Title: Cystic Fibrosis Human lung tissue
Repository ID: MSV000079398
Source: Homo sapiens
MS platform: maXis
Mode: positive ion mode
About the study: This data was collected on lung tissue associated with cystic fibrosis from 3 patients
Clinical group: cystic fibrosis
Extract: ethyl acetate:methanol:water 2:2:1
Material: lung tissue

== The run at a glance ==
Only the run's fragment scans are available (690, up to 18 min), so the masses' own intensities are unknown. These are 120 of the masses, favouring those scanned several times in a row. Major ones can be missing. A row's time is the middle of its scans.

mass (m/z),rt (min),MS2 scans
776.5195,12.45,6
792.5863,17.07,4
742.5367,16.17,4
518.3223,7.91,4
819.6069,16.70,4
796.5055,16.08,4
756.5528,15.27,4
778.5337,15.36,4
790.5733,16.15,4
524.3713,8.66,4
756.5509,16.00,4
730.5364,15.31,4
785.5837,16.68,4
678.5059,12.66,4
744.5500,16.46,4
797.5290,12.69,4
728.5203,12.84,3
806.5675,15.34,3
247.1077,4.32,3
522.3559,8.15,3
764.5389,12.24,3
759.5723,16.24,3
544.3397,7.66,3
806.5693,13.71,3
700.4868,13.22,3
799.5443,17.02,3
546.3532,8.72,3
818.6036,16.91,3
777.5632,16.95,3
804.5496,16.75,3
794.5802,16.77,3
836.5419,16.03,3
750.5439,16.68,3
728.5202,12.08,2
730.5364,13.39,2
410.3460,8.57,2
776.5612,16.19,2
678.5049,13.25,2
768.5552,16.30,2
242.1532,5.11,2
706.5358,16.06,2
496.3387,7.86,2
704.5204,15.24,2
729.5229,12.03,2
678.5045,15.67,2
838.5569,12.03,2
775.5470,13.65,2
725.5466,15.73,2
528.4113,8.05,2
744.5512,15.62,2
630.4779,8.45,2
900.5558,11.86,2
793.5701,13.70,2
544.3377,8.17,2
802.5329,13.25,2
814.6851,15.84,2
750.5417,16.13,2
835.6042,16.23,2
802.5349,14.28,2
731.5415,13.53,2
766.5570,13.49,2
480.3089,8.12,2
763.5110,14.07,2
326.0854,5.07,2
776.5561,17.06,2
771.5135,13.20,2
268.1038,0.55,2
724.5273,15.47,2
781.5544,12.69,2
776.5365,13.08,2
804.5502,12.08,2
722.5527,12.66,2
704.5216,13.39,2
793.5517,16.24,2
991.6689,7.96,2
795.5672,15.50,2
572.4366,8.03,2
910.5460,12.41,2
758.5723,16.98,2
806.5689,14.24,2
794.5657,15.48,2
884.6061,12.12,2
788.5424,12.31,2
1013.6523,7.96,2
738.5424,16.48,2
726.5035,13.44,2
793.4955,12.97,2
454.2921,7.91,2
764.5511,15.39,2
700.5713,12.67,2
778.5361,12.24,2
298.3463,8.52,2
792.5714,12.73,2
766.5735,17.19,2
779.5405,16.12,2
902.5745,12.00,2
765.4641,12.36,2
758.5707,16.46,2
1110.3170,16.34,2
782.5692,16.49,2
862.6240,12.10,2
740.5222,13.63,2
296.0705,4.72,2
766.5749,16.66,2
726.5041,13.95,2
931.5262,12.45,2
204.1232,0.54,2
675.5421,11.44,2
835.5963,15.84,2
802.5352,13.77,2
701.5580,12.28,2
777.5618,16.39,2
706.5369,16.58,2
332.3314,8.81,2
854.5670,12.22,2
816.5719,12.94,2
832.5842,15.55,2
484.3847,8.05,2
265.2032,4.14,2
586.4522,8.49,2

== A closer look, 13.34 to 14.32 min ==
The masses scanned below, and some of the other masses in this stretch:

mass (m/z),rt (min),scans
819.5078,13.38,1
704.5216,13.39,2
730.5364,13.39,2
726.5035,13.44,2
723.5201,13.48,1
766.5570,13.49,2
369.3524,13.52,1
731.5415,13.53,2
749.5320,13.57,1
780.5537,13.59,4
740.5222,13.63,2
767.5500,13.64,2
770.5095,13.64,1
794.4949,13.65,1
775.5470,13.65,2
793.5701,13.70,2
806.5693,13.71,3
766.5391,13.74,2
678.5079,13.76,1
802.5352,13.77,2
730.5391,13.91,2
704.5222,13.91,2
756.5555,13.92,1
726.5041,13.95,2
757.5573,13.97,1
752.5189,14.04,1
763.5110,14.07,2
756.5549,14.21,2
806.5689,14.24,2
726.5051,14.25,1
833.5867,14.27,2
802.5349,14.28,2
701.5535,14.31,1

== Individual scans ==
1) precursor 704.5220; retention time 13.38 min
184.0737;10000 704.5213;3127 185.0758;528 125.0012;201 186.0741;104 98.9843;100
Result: Level 3: PC 30:1 | C38H74NO8P | [M+H]+.

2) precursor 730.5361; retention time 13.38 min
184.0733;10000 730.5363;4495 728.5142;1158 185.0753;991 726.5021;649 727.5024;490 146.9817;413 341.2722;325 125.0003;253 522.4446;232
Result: Ion C40H77NO8P+, likely [M+H]+ of C40H76NO8P; structure open. Likely class: Glycerophospholipids.

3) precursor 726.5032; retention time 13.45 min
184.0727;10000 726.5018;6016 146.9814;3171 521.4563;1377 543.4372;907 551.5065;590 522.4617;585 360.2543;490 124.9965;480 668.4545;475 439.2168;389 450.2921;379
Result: Appears at about the same time as scan 1, and the two masses fit one molecule, C38H74NO8P, as [M+H]+ there and [M+Na]+ here. Without that clue: Ion C40H73NO8P+, likely [M+H]+ of C40H72NO8P; structure open. Likely class: Glycerophospholipids. This scan alone may not settle the call.

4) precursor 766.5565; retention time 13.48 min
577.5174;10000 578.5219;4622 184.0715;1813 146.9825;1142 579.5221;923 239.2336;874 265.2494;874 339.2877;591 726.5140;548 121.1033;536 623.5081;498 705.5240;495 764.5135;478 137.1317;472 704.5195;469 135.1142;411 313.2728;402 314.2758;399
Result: Fragment formulas: 577.5174 C37H69O4+, 339.2877 C21H39O3+. Ion C40H81NO10P+, likely [M+NH4]+ of C40H77O10P; structure open.

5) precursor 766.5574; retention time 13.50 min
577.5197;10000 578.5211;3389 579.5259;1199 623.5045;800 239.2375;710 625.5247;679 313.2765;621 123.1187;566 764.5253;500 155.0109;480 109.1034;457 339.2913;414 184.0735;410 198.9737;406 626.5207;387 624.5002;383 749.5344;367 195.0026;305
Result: Fragment formulas: 577.5197 C37H69O4+, 239.2375 C16H31O+. PG 34:1, C40H77O10P, [M+NH4]+; phosphatidylglycerol (or its isomer BMP) by its class-specific fragments.

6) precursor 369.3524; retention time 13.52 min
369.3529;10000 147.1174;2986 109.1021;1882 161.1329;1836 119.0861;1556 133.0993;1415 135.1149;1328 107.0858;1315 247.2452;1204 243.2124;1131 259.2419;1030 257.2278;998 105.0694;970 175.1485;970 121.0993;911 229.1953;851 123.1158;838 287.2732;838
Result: Assigned product ions: 161.1329 C12H17+, 147.1174 C11H15+, 109.1021 C8H13+. Composition C27H45+; not identified further. Likely class: Steroids and steroid derivatives.

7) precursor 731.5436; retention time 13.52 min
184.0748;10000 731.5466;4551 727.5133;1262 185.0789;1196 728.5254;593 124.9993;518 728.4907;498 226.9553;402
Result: Likely the lipid PC 32:2 (C40H76NO8P, [M+H]+). What was isolated is the M+1 isotope of that ion.

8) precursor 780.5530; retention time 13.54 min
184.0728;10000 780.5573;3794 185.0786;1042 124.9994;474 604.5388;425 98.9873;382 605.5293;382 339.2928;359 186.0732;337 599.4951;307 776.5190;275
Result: Lipid: PC 36:5 (C44H78NO8P, [M+H]+).

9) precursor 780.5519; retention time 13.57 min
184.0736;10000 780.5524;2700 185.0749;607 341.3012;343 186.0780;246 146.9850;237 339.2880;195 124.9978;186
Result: Ion C44H79NO8P+, likely [M+H]+ of C44H78NO8P; structure open. Likely class: Glycerophospholipids.

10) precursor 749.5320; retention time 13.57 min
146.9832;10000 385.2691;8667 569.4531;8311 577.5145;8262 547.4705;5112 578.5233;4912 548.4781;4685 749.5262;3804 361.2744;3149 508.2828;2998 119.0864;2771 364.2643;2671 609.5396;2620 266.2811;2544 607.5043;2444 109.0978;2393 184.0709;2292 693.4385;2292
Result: Assigned ions: 547.4705 C35H63O4+, 385.2691 C18H42O6P+, 361.2744 C23H37O3+, 119.0864 C9H11+. Ion C40H78O10P+, likely [M+H]+ of C40H77O10P; structure open. Likely class: Glycerophospholipids.

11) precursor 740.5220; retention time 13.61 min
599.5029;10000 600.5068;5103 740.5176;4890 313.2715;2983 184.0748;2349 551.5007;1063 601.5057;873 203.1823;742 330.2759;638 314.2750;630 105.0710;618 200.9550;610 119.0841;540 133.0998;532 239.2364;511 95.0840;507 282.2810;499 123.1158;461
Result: Fragment formulas: 600.5068 C35H71NO4P+, 599.5029 C39H67O4+, 551.5007 C35H67O4+, 313.2715 C19H37O3+, 239.2364 C16H31O+, 105.0710 C8H9+. Composition C41H75NO8P+; not identified further. Likely class: Glycerophospholipids.

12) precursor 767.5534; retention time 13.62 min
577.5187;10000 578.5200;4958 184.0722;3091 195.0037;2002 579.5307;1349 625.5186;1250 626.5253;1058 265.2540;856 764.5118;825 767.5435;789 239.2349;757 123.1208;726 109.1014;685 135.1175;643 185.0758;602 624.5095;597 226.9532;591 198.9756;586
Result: Small ions: 135.1175 C10H15+, 109.1014 C8H13+.

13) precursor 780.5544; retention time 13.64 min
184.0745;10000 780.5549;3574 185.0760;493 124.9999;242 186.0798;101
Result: Ion C44H79NO8P+, likely [M+H]+ of C44H78NO8P; structure open. Likely class: Glycerophospholipids.

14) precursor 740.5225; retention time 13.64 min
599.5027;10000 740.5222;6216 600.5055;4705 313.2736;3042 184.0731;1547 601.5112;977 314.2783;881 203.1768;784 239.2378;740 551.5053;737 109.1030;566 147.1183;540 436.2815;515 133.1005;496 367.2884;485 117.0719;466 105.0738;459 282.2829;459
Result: Fragments: 599.5027 C39H67O4+, 313.2736 C19H37O3+. Composition C41H75NO8P+; not identified further. Likely class: Glycerophospholipids.

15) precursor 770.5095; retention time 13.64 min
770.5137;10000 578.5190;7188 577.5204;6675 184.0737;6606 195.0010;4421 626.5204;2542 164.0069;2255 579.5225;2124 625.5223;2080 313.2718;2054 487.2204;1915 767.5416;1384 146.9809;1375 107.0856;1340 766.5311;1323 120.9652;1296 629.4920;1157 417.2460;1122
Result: Losses from the precursor: C2H8NO4P to 629.4920. Small ions: 107.0856 C8H11+.

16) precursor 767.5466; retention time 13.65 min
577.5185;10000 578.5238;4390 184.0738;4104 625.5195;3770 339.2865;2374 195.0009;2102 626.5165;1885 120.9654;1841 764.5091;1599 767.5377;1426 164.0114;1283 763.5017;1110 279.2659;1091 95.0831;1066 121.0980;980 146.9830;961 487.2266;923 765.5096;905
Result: Tentative composition C43H77NO8P+. What was isolated is the M+1 isotope of that ion.

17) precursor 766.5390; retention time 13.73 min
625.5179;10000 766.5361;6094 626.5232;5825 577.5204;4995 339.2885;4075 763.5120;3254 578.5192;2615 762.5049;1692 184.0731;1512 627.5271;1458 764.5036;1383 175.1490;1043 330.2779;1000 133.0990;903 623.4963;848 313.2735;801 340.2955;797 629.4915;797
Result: Fragments: 626.5232 C37H73NO4P+, 577.5204 C37H69O4+, 339.2885 C21H39O3+, 330.2779 C22H36NO+, 313.2735 C19H37O3+, 175.1490 C13H19+. Composition C43H77NO8P+; not identified further.

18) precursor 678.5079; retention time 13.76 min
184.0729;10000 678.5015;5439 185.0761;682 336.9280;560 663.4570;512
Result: Ion C36H73NO8P+, likely [M+H]+ of C36H72NO8P; structure open. Likely class: Glycerophospholipids.

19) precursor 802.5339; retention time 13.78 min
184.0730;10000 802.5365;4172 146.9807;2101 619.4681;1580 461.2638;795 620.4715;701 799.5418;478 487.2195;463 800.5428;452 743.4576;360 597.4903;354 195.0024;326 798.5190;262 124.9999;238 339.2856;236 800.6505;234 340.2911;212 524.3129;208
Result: Ion C46H77NO8P+, likely [M+H]+ of C46H76NO8P; structure open. Likely class: Glycerophospholipids. This scan alone may not settle the call.

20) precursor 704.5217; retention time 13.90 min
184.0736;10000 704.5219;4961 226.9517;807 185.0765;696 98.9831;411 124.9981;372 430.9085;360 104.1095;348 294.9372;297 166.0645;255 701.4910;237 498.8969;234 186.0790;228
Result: Lipid: PC 30:1 (C38H74NO8P, [M+H]+).

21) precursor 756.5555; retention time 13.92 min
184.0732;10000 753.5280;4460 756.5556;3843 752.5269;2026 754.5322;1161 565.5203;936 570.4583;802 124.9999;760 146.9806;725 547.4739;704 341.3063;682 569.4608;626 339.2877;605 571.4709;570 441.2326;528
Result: Candidate ion formulas, none certain: C40H80NNaO8P+ 0.10.

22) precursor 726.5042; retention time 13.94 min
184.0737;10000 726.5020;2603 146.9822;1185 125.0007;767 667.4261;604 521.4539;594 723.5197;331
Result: Comes out with scan 20, and together they fit one molecule, C38H74NO8P, as [M+H]+ there and [M+Na]+ here. Without that clue: Assigned product ions: 521.4539 C33H61O4+, 125.0007 C2H6O4P+. Likely the lipid PC 32:4 (C40H72NO8P, [M+H]+).

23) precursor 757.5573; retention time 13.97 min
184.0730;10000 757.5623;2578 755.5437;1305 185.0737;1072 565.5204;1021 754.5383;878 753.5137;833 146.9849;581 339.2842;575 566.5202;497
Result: A weak lead: PC 34:3, C42H78NO8P, [M+H]+. What was isolated is the M+1 isotope of that ion.

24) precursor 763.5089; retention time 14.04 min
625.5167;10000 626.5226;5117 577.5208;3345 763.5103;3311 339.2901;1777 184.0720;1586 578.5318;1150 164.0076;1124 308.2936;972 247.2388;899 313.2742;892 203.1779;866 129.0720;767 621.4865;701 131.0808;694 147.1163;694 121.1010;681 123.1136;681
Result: Small ions: 131.0808 C5H11N2O2+, 121.1010 C9H13+.

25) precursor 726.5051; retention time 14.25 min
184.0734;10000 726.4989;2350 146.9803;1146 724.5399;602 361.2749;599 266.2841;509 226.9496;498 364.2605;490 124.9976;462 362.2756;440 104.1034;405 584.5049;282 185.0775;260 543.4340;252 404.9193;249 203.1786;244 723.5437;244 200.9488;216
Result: Assigned product ions: 364.2605 C18H39NO4P+, 361.2749 C23H37O3+, 266.2841 C18H36N+. Ion C40H73NO8P+, likely [M+H]+ of C40H72NO8P; structure open. Likely class: Glycerophospholipids.

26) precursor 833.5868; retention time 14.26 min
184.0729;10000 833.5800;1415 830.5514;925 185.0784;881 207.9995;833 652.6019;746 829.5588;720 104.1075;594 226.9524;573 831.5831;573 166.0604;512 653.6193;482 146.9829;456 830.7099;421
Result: Likely the lipid PC 40:7 (C48H82NO8P, [M+H]+). What was isolated is the M+1 isotope of that ion.

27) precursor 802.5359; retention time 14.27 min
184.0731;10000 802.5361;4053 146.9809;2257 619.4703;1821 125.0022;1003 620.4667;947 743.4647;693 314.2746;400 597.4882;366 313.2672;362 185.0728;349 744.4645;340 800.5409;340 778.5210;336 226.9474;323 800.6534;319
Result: Tentative composition C44H78NNaO8P+. Likely class: Glycerophospholipids. This scan alone may not settle the call.

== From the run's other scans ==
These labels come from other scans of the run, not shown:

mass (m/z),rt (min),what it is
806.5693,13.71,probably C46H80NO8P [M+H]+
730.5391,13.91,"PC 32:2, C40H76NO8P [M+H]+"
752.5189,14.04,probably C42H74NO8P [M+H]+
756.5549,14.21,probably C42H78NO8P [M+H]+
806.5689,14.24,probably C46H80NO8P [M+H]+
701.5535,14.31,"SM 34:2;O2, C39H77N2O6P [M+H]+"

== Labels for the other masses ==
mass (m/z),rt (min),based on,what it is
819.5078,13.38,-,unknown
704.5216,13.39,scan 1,"PC 30:1, C38H74NO8P [M+H]+"
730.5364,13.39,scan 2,probably C40H76NO8P [M+H]+
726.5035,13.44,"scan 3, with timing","probably C40H72NO8P [M+H]+, though it may just be [M+Na]+ of the molecule that gives 704.5216 (PC 30:1)"
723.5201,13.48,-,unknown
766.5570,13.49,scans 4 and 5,"PG 34:1 or its isomer BMP, C40H77O10P [M+NH4]+"
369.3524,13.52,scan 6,C27H45+
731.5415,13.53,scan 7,perhaps an isotope peak of C40H77NO8P+
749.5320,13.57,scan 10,probably C40H77O10P [M+H]+
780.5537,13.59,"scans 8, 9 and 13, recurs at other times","PC 36:5, C44H78NO8P [M+H]+ (perhaps background, or a peak's tail)"
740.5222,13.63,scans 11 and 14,C41H75NO8P+
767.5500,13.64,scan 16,perhaps an isotope peak of C43H77NO8P+
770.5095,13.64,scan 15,unknown
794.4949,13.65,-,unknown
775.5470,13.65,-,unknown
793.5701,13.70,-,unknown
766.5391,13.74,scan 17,C43H77NO8P+
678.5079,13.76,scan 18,probably C36H72NO8P [M+H]+
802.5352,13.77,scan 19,probably C46H76NO8P [M+H]+
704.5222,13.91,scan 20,"PC 30:1, C38H74NO8P [M+H]+"
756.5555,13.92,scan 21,unknown
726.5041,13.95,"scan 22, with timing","likely PC 32:4, C40H72NO8P [M+H]+, though it may just be [M+Na]+ of the molecule that gives 704.5222 (PC 30:1)"
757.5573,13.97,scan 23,perhaps an isotope peak of C42H79NO8P+
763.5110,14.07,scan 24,unknown
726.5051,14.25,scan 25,probably C40H72NO8P [M+H]+
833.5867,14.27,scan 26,perhaps an isotope peak of C48H83NO8P+
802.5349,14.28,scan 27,tentatively C44H78NNaO8P+